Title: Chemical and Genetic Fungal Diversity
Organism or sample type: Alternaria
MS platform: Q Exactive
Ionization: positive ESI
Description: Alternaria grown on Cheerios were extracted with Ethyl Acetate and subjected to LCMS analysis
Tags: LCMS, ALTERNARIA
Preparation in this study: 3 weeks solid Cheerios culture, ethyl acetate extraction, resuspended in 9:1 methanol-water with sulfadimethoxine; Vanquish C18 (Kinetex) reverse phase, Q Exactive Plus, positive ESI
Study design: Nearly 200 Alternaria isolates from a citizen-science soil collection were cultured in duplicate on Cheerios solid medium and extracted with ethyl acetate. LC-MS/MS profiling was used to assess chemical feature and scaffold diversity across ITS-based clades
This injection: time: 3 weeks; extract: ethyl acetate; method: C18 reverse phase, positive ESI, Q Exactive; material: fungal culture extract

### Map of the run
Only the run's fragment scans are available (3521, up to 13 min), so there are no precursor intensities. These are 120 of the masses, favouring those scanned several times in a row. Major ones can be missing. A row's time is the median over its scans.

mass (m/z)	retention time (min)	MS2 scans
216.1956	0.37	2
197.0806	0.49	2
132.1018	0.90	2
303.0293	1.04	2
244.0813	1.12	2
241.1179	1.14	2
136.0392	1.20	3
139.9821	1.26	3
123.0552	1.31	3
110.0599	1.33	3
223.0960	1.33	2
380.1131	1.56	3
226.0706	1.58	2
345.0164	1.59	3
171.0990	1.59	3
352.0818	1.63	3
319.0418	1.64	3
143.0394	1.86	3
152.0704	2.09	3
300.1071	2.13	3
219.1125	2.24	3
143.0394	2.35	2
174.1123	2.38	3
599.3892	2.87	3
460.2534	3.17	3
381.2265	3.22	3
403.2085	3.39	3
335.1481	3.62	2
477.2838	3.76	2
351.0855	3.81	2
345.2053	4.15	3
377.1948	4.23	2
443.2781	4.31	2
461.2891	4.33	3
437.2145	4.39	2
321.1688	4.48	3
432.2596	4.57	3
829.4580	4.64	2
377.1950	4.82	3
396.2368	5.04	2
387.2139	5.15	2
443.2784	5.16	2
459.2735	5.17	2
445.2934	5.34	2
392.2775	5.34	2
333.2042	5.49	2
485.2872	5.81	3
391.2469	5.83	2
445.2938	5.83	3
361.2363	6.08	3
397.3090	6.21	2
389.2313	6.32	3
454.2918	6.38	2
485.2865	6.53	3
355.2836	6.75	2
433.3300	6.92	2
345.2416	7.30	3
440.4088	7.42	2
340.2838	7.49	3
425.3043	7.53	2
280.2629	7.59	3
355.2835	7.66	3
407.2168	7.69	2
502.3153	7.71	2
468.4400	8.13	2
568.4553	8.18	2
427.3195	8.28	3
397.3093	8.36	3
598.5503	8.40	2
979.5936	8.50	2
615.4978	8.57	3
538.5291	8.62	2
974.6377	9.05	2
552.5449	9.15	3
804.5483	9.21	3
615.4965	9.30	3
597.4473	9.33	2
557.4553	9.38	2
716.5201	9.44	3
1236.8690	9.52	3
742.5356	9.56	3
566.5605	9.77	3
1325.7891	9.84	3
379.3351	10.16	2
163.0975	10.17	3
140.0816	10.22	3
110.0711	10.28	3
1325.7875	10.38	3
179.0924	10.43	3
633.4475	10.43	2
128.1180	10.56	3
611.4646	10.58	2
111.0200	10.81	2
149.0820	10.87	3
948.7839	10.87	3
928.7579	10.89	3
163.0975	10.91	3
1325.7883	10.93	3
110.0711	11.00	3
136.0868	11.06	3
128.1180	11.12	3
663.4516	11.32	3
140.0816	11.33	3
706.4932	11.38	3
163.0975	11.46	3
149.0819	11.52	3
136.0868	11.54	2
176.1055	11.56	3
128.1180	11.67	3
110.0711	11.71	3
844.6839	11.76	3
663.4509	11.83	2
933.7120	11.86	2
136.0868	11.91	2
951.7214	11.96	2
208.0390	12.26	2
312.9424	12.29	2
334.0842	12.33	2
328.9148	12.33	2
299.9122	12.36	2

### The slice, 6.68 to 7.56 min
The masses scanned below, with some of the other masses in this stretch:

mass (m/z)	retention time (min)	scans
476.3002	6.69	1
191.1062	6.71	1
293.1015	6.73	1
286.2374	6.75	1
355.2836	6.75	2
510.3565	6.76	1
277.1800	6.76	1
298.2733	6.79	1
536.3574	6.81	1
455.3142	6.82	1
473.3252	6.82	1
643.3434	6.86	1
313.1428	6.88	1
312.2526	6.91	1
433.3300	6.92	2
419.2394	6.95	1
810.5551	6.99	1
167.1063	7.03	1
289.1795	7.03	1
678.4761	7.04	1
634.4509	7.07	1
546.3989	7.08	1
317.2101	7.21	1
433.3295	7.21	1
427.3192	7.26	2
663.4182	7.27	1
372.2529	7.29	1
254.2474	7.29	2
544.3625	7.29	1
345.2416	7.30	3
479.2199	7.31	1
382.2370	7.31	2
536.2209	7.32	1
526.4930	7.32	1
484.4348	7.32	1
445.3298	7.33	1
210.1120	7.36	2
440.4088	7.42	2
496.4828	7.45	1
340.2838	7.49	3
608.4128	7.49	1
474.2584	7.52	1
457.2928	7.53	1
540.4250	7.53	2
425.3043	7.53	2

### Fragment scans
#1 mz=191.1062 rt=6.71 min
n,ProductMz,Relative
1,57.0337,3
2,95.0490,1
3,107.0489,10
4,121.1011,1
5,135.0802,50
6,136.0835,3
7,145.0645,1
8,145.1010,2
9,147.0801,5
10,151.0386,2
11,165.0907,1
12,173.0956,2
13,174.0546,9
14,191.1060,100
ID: The ion is C12H15O2+.
Peaks: m/z 191.1060 precursor; m/z 173.0956 C12H13O+; m/z 147.0801 C10H11O+; m/z 135.0802 C9H11O+; m/z 107.0489 C7H7O+; m/z 57.0337 C3H5O+

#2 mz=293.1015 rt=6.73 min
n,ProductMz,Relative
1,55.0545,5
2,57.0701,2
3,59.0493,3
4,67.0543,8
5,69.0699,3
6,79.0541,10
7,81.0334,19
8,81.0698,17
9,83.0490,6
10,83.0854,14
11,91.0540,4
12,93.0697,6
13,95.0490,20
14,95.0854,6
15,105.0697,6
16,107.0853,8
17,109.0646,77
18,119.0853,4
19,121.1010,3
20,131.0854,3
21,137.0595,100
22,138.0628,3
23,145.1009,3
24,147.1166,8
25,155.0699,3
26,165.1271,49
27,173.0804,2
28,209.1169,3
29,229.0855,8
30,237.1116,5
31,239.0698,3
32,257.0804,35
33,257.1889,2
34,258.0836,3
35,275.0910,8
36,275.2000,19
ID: Ion C15H17O6+, likely [M+H]+ of C15H16O6; structure open.
Peaks: m/z 275.0910 C15H15O5+; m/z 257.0804 C15H13O4+; m/z 237.1116 C13H17O4+; m/z 229.0855 C14H13O3+; m/z 147.1166 C11H15+; m/z 137.0595 C8H9O2+; m/z 109.0646 C7H9O+; m/z 107.0853 C8H11+; m/z 105.0697 C8H9+; m/z 95.0854 C7H11+; m/z 95.0490 C6H7O+; m/z 93.0697 C7H9+; m/z 91.0540 C7H7+; m/z 83.0854 C6H11+; m/z 83.0490 C5H7O+; m/z 81.0698 C6H9+; m/z 81.0334 C5H5O+; m/z 79.0541 C6H7+; m/z 67.0543 C5H7+; m/z 55.0545 C4H7+

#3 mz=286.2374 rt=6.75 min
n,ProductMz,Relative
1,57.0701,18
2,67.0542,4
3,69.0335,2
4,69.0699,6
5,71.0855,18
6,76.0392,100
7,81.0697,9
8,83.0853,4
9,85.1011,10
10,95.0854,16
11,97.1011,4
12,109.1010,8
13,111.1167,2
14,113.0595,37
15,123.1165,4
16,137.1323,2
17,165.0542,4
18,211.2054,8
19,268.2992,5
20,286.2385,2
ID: [M+H]+ of C16H31NO3. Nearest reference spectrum Gly-C14:0, CCCCCCCCCCCCCC(=O)NCC(=O)O; the fit is partial, so an isomer is as likely. Branching and double-bond position are not determined by this spectrum.
Peaks: m/z 286.2385 precursor; m/z 137.1323 C10H17+; m/z 123.1165 C9H15+; m/z 111.1167 C8H15+; m/z 109.1010 C8H13+; m/z 97.1011 C7H13+; m/z 95.0854 C7H11+; m/z 85.1011 C6H13+; m/z 83.0853 C6H11+; m/z 81.0697 C6H9+; m/z 76.0392 C2H6NO2+; m/z 71.0855 C5H11+; m/z 69.0699 C5H9+; m/z 67.0542 C5H7+; m/z 57.0701 C4H9+

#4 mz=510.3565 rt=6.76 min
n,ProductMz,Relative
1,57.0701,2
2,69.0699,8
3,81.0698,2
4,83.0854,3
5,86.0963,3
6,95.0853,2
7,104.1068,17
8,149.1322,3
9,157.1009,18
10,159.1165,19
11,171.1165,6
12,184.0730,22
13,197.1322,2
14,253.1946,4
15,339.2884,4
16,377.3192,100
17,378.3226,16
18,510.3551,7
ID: Ion C32H48NO4+, likely [M+H]+ of C32H47NO4; structure open.
Peaks: m/z 510.3551 precursor; m/z 377.3192 C28H41+; m/z 339.2884 C21H39O3+; m/z 171.1165 C13H15+; m/z 159.1165 C12H15+; m/z 157.1009 C12H13+; m/z 104.1068 C5H14NO+; m/z 69.0699 C5H9+

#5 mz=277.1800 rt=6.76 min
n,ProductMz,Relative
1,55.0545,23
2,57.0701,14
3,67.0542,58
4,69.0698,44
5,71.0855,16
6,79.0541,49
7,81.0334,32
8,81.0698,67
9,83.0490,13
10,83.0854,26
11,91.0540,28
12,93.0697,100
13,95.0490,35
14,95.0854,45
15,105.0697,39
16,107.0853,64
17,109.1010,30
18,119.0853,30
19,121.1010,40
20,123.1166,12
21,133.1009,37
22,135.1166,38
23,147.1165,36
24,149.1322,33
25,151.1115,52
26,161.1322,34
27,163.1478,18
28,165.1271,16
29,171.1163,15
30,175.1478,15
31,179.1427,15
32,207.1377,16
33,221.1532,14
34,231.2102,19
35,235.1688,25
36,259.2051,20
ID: The ion is C17H25O3+.
Peaks: m/z 235.1688 C15H23O2+; m/z 221.1532 C14H21O2+; m/z 207.1377 C13H19O2+; m/z 179.1427 C12H19O+; m/z 175.1478 C13H19+; m/z 171.1163 C13H15+; m/z 165.1271 C11H17O+; m/z 163.1478 C12H19+; m/z 161.1322 C12H17+; m/z 151.1115 C10H15O+; m/z 149.1322 C11H17+; m/z 147.1165 C11H15+; m/z 135.1166 C10H15+; m/z 133.1009 C10H13+; m/z 123.1166 C9H15+; m/z 119.0853 C9H11+; m/z 109.1010 C8H13+; m/z 107.0853 C8H11+; m/z 105.0697 C8H9+; m/z 95.0854 C7H11+; m/z 95.0490 C6H7O+; m/z 93.0697 C7H9+; m/z 91.0540 C7H7+; m/z 83.0854 C6H11+; m/z 83.0490 C5H7O+; m/z 81.0698 C6H9+; m/z 81.0334 C5H5O+; m/z 79.0541 C6H7+; m/z 71.0855 C5H11+; m/z 69.0698 C5H9+; m/z 67.0542 C5H7+; m/z 57.0701 C4H9+; m/z 55.0545 C4H7+

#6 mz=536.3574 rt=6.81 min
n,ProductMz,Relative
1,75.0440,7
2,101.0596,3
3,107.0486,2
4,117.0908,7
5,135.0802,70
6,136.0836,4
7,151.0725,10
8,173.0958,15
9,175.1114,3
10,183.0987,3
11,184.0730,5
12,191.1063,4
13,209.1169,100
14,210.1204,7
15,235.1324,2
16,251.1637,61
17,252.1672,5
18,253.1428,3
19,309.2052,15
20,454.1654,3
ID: Ion C30H50NO7+, likely [M+NH4]+ of C30H46O7; structure open. Likely class: Benzene and substituted derivatives.
Peaks: m/z 309.2052 C18H29O4+; m/z 251.1637 C15H23O3+; m/z 209.1169 C12H17O3+; m/z 191.1063 C12H15O2+; m/z 173.0958 C12H13O+; m/z 135.0802 C9H11O+; m/z 117.0908 C6H13O2+; m/z 75.0440 C3H7O2+

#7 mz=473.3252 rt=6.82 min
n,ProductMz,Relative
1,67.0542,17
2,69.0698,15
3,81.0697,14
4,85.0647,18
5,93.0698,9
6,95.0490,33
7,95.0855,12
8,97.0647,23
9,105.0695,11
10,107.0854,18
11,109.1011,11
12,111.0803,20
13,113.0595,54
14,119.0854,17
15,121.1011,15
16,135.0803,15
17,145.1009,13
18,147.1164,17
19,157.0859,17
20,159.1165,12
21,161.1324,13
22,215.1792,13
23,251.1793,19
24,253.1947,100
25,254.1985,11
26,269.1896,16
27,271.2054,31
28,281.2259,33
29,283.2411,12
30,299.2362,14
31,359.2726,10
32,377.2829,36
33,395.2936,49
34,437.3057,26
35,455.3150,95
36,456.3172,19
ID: The ion is C29H45O5+.
Peaks: m/z 455.3150 C29H43O4+; m/z 437.3057 C29H41O3+; m/z 395.2936 C27H39O2+; m/z 377.2829 C27H37O+; m/z 359.2726 C27H35+; m/z 299.2362 C21H31O+; m/z 283.2411 C21H31+; m/z 281.2259 C21H29+; m/z 271.2054 C19H27O+; m/z 269.1896 C19H25O+; m/z 253.1947 C19H25+; m/z 251.1793 C19H23+; m/z 215.1792 C16H23+; m/z 161.1324 C12H17+; m/z 159.1165 C12H15+; m/z 157.0859 C8H13O3+; m/z 147.1164 C11H15+; m/z 145.1009 C11H13+; m/z 135.0803 C9H11O+; m/z 119.0854 C9H11+; m/z 113.0595 C6H9O2+; m/z 111.0803 C7H11O+; m/z 109.1011 C8H13+; m/z 107.0854 C8H11+; m/z 105.0695 C8H9+; m/z 97.0647 C6H9O+; m/z 95.0855 C7H11+; m/z 95.0490 C6H7O+; m/z 93.0698 C7H9+; m/z 85.0647 C5H9O+; m/z 81.0697 C6H9+; m/z 69.0698 C5H9+; m/z 67.0542 C5H7+

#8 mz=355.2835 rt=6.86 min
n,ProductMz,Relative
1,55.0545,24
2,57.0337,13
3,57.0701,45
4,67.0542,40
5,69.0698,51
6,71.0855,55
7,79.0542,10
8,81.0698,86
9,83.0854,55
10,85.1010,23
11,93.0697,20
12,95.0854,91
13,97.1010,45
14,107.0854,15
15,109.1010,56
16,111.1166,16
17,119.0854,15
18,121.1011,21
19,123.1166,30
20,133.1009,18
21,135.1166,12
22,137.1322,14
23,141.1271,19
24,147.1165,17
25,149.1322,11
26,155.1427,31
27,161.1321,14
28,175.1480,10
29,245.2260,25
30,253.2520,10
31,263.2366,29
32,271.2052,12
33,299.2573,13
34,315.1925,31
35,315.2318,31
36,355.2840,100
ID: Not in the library, but it fragments like MG 18:1 offset by -2.0157 = -H2. So [M+H]+ of C21H38O4. Likely change: two fewer hydrogens (one more ring or double bond). The link is tentative.
Peaks: m/z 355.2840 precursor; m/z 263.2366 C18H31O+; m/z 245.2260 C18H29+; m/z 175.1480 C13H19+; m/z 161.1321 C12H17+; m/z 149.1322 C11H17+; m/z 147.1165 C11H15+; m/z 137.1322 C10H17+; m/z 135.1166 C10H15+; m/z 133.1009 C10H13+; m/z 123.1166 C9H15+; m/z 119.0854 C9H11+; m/z 111.1166 C8H15+; m/z 109.1010 C8H13+; m/z 107.0854 C8H11+; m/z 97.1010 C7H13+; m/z 95.0854 C7H11+; m/z 93.0697 C7H9+; m/z 85.1010 C6H13+; m/z 83.0854 C6H11+; m/z 81.0698 C6H9+; m/z 79.0542 C6H7+; m/z 71.0855 C5H11+; m/z 69.0698 C5H9+; m/z 67.0542 C5H7+; m/z 57.0701 C4H9+; m/z 57.0337 C3H5O+; m/z 55.0545 C4H7+

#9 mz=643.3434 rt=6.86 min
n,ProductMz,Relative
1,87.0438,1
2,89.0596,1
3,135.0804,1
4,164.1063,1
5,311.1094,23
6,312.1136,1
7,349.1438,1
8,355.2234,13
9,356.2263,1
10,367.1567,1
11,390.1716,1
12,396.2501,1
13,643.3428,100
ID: Ion C34H52NaO10+, likely [M+Na]+ of C34H52O10; structure open.
Peaks: m/z 643.3428 precursor; m/z 367.1567 C13H28NaO10+; m/z 355.2234 C21H32NaO3+; m/z 349.1438 C22H21O4+; m/z 311.1094 C13H20NaO7+

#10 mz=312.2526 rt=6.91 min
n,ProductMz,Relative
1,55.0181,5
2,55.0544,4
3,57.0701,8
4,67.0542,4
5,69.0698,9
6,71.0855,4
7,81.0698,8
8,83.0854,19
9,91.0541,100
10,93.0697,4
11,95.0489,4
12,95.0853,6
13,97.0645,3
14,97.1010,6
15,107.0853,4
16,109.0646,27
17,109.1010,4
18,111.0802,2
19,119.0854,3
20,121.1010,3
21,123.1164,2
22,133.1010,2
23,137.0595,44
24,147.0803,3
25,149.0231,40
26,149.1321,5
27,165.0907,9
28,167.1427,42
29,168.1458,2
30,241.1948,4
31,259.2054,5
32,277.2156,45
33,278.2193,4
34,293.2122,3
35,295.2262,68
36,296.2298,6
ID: The ion is C18H34NO3+.
Peaks: m/z 295.2262 C18H31O3+; m/z 277.2156 C18H29O2+; m/z 259.2054 C18H27O+; m/z 241.1948 C18H25+; m/z 167.1427 C11H19O+; m/z 165.0907 C10H13O2+; m/z 149.1321 C11H17+; m/z 137.0595 C8H9O2+; m/z 109.1010 C8H13+; m/z 109.0646 C7H9O+; m/z 107.0853 C8H11+; m/z 97.1010 C7H13+; m/z 95.0853 C7H11+; m/z 95.0489 C6H7O+; m/z 93.0697 C7H9+; m/z 91.0541 C7H7+; m/z 83.0854 C6H11+; m/z 81.0698 C6H9+; m/z 71.0855 C5H11+; m/z 69.0698 C5H9+; m/z 57.0701 C4H9+; m/z 55.0181 C3H3O+

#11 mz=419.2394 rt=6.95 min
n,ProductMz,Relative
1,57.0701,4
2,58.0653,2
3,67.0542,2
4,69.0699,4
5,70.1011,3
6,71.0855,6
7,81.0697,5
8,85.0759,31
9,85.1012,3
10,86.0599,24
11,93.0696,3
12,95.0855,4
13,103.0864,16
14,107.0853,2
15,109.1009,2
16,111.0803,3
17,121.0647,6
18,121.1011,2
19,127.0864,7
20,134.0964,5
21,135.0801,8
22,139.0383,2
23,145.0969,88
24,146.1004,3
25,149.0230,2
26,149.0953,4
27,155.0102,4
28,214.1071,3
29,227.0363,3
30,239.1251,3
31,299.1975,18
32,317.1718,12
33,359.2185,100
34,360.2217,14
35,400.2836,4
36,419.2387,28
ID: Precursor loses C2H4O2 to 359.2185. Small ions: 145.0969 C6H13N2O2+, 135.0801 C9H11O+, 127.0864 C6H11N2O+, 121.0647 C8H9O+, 103.0864 C4H11N2O+, 86.0599 C4H8NO+, 85.0759 C4H9N2+, 81.0697 C6H9+, 71.0855 C5H11+. Formula candidates: C20H31N6O4+ 0.35.

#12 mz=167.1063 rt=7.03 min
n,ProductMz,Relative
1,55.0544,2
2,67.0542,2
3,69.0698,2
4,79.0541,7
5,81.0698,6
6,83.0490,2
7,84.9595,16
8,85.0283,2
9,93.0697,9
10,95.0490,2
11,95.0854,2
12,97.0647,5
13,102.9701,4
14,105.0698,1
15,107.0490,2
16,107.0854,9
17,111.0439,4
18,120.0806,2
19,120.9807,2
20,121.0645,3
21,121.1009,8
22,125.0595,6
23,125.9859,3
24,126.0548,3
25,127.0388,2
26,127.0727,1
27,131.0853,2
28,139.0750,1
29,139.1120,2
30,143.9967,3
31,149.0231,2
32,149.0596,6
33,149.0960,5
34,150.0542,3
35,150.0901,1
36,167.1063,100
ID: The ion is C10H15O2+.
Peaks: m/z 167.1063 precursor; m/z 149.0960 C10H13O+; m/z 139.1120 C9H15O+; m/z 139.0750 C8H11O2+; m/z 131.0853 C10H11+; m/z 125.0595 C7H9O2+; m/z 121.0645 C8H9O+; m/z 111.0439 C6H7O2+; m/z 107.0854 C8H11+; m/z 107.0490 C7H7O+; m/z 105.0698 C8H9+; m/z 97.0647 C6H9O+; m/z 95.0854 C7H11+; m/z 95.0490 C6H7O+; m/z 93.0697 C7H9+; m/z 85.0283 C4H5O2+; m/z 83.0490 C5H7O+; m/z 81.0698 C6H9+; m/z 79.0541 C6H7+; m/z 69.0698 C5H9+; m/z 67.0542 C5H7+; m/z 55.0544 C4H7+

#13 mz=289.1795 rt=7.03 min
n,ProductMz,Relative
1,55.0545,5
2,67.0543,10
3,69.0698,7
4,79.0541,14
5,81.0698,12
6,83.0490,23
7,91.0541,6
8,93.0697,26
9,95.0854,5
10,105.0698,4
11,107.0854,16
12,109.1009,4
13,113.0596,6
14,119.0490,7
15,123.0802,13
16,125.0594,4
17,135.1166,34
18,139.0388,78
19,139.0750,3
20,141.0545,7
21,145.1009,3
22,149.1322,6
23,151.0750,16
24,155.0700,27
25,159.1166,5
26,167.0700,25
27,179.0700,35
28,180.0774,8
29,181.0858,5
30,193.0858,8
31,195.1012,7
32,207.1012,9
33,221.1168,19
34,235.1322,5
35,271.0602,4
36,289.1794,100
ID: The ion is C18H25O3+.
Peaks: m/z 289.1794 precursor; m/z 235.1322 C14H19O3+; m/z 221.1168 C13H17O3+; m/z 207.1012 C12H15O3+; m/z 195.1012 C11H15O3+; m/z 193.0858 C11H13O3+; m/z 181.0858 C10H13O3+; m/z 180.0774 C10H12O3+•; m/z 179.0700 C10H11O3+; m/z 167.0700 C9H11O3+; m/z 159.1166 C12H15+; m/z 155.0700 C8H11O3+; m/z 151.0750 C9H11O2+; m/z 149.1322 C11H17+; m/z 145.1009 C11H13+; m/z 141.0545 C7H9O3+; m/z 139.0750 C8H11O2+; m/z 139.0388 C7H7O3+; m/z 135.1166 C10H15+; m/z 125.0594 C7H9O2+; m/z 123.0802 C8H11O+; m/z 119.0490 C8H7O+; m/z 113.0596 C6H9O2+; m/z 109.1009 C8H13+; m/z 107.0854 C8H11+; m/z 105.0698 C8H9+; m/z 95.0854 C7H11+; m/z 93.0697 C7H9+; m/z 91.0541 C7H7+; m/z 83.0490 C5H7O+; m/z 81.0698 C6H9+; m/z 79.0541 C6H7+; m/z 69.0698 C5H9+; m/z 67.0543 C5H7+; m/z 55.0545 C4H7+

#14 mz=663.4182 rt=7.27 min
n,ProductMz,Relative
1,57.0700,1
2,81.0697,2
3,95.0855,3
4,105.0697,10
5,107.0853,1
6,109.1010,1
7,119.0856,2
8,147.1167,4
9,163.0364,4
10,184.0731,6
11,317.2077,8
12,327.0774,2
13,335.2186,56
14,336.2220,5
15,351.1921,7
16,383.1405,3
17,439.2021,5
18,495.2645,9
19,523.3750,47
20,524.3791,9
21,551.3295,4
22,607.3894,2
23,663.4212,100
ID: Small ions: 147.1167 C11H15+, 105.0697 C8H9+.

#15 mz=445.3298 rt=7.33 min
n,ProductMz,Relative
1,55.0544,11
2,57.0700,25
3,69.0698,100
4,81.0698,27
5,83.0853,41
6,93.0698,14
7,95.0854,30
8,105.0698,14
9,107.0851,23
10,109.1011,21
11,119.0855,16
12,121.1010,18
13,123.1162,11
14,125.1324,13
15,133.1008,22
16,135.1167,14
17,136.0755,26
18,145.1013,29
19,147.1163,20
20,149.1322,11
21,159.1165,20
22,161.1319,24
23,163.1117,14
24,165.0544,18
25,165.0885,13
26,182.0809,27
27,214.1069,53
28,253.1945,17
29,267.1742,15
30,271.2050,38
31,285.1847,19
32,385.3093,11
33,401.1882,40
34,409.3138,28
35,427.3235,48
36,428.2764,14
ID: Precursor loses C2H4O2 to 385.3093. Small ions: 163.1117 C11H15O+, 161.1319 C12H17+, 159.1165 C12H15+, 149.1322 C11H17+, 147.1163 C11H15+, 145.1013 C11H13+, 136.0755 C8H10NO+, 135.1167 C10H15+, 133.1008 C10H13+, 125.1324 C9H17+, 123.1162 C9H15+, 119.0855 C9H11+, 109.1011 C8H13+, 107.0851 C8H11+, 105.0698 C8H9+, 95.0854 C7H11+, 93.0698 C7H9+, 83.0853 C6H11+, 81.0698 C6H9+, 69.0698 C5H9+, 57.0700 C4H9+, 55.0544 C4H7+.

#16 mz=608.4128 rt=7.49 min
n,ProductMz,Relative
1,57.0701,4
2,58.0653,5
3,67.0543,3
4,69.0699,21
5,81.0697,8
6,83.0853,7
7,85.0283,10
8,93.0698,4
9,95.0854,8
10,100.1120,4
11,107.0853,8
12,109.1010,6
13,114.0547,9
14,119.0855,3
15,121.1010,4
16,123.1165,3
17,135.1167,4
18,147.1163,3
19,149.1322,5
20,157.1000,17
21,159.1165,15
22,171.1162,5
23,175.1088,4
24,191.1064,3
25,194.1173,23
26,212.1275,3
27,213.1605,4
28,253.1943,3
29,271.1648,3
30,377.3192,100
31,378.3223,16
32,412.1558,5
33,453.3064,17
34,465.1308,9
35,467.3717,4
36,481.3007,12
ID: The ion is C34H58NO8+.

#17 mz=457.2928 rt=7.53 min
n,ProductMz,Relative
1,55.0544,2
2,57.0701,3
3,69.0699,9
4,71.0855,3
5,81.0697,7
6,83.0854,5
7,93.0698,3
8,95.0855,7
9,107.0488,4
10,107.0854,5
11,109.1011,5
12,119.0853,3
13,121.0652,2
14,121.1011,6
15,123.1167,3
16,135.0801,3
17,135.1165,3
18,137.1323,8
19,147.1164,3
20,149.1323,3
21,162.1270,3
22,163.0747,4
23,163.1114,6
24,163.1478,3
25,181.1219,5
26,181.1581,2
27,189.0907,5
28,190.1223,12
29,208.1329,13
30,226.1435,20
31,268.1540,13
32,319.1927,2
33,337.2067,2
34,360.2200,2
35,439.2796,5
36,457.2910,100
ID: Small ions: 163.1478 C12H19+, 163.1114 C11H15O+, 162.1270 C11H16N+, 149.1323 C11H17+, 147.1164 C11H15+, 137.1323 C10H17+, 135.1165 C10H15+, 135.0801 C9H11O+, 123.1167 C9H15+, 119.0853 C9H11+, 109.1011 C8H13+, 107.0854 C8H11+, 107.0488 C7H7O+, 95.0855 C7H11+, 93.0698 C7H9+, 83.0854 C6H11+, 81.0697 C6H9+, 71.0855 C5H11+, 69.0699 C5H9+, 57.0701 C4H9+, 55.0544 C4H7+. Formula candidates: C23H42ClN4O3+ 0.11.

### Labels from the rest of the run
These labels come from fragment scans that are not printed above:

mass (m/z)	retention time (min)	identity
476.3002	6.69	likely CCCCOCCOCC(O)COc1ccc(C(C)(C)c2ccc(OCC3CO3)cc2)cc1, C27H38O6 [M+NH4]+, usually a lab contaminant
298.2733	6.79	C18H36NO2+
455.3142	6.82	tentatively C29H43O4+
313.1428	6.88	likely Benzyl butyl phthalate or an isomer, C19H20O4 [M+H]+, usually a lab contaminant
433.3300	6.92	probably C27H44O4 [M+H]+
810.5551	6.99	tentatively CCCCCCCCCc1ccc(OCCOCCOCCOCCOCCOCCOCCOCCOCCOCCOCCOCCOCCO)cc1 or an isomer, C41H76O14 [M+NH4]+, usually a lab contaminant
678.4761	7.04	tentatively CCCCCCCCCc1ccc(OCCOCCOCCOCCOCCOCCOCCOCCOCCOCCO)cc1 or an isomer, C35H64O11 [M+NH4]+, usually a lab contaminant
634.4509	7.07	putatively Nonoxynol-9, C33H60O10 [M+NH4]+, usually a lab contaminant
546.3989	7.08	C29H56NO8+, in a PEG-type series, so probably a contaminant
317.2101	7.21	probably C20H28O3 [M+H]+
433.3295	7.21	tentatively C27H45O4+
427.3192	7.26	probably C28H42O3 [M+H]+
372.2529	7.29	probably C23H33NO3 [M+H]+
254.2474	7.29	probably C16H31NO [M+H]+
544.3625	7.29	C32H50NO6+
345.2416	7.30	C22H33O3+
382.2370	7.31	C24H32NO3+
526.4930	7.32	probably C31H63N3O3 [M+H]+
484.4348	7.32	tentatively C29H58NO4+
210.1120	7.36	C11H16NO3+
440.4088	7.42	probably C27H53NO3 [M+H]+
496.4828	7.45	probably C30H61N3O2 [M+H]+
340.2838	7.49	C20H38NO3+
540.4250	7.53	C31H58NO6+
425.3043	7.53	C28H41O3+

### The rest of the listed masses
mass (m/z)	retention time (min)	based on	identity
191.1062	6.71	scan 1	C12H15O2+
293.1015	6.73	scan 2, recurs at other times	probably C15H16O6 [M+H]+ (perhaps background, or a peak's tail)
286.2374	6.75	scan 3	tentatively Gly-C14:0 or an isomer, C16H31NO3 [M+H]+
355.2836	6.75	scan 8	probably C21H38O4 [M+H]+
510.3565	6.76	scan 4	probably C32H47NO4 [M+H]+
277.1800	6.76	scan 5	C17H25O3+
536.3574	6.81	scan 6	probably C30H46O7 [M+NH4]+
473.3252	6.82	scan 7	C29H45O5+
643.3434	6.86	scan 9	probably C34H52O10 [M+Na]+
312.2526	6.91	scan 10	C18H34NO3+
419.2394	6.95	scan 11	not assigned
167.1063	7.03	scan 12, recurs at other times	C10H15O2+ (perhaps background, or a peak's tail)
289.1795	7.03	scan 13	C18H25O3+
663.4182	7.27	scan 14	not assigned
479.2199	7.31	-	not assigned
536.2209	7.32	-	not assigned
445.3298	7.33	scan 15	not assigned
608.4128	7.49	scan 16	probably C34H58NO8+
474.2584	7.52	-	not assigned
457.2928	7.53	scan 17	not assigned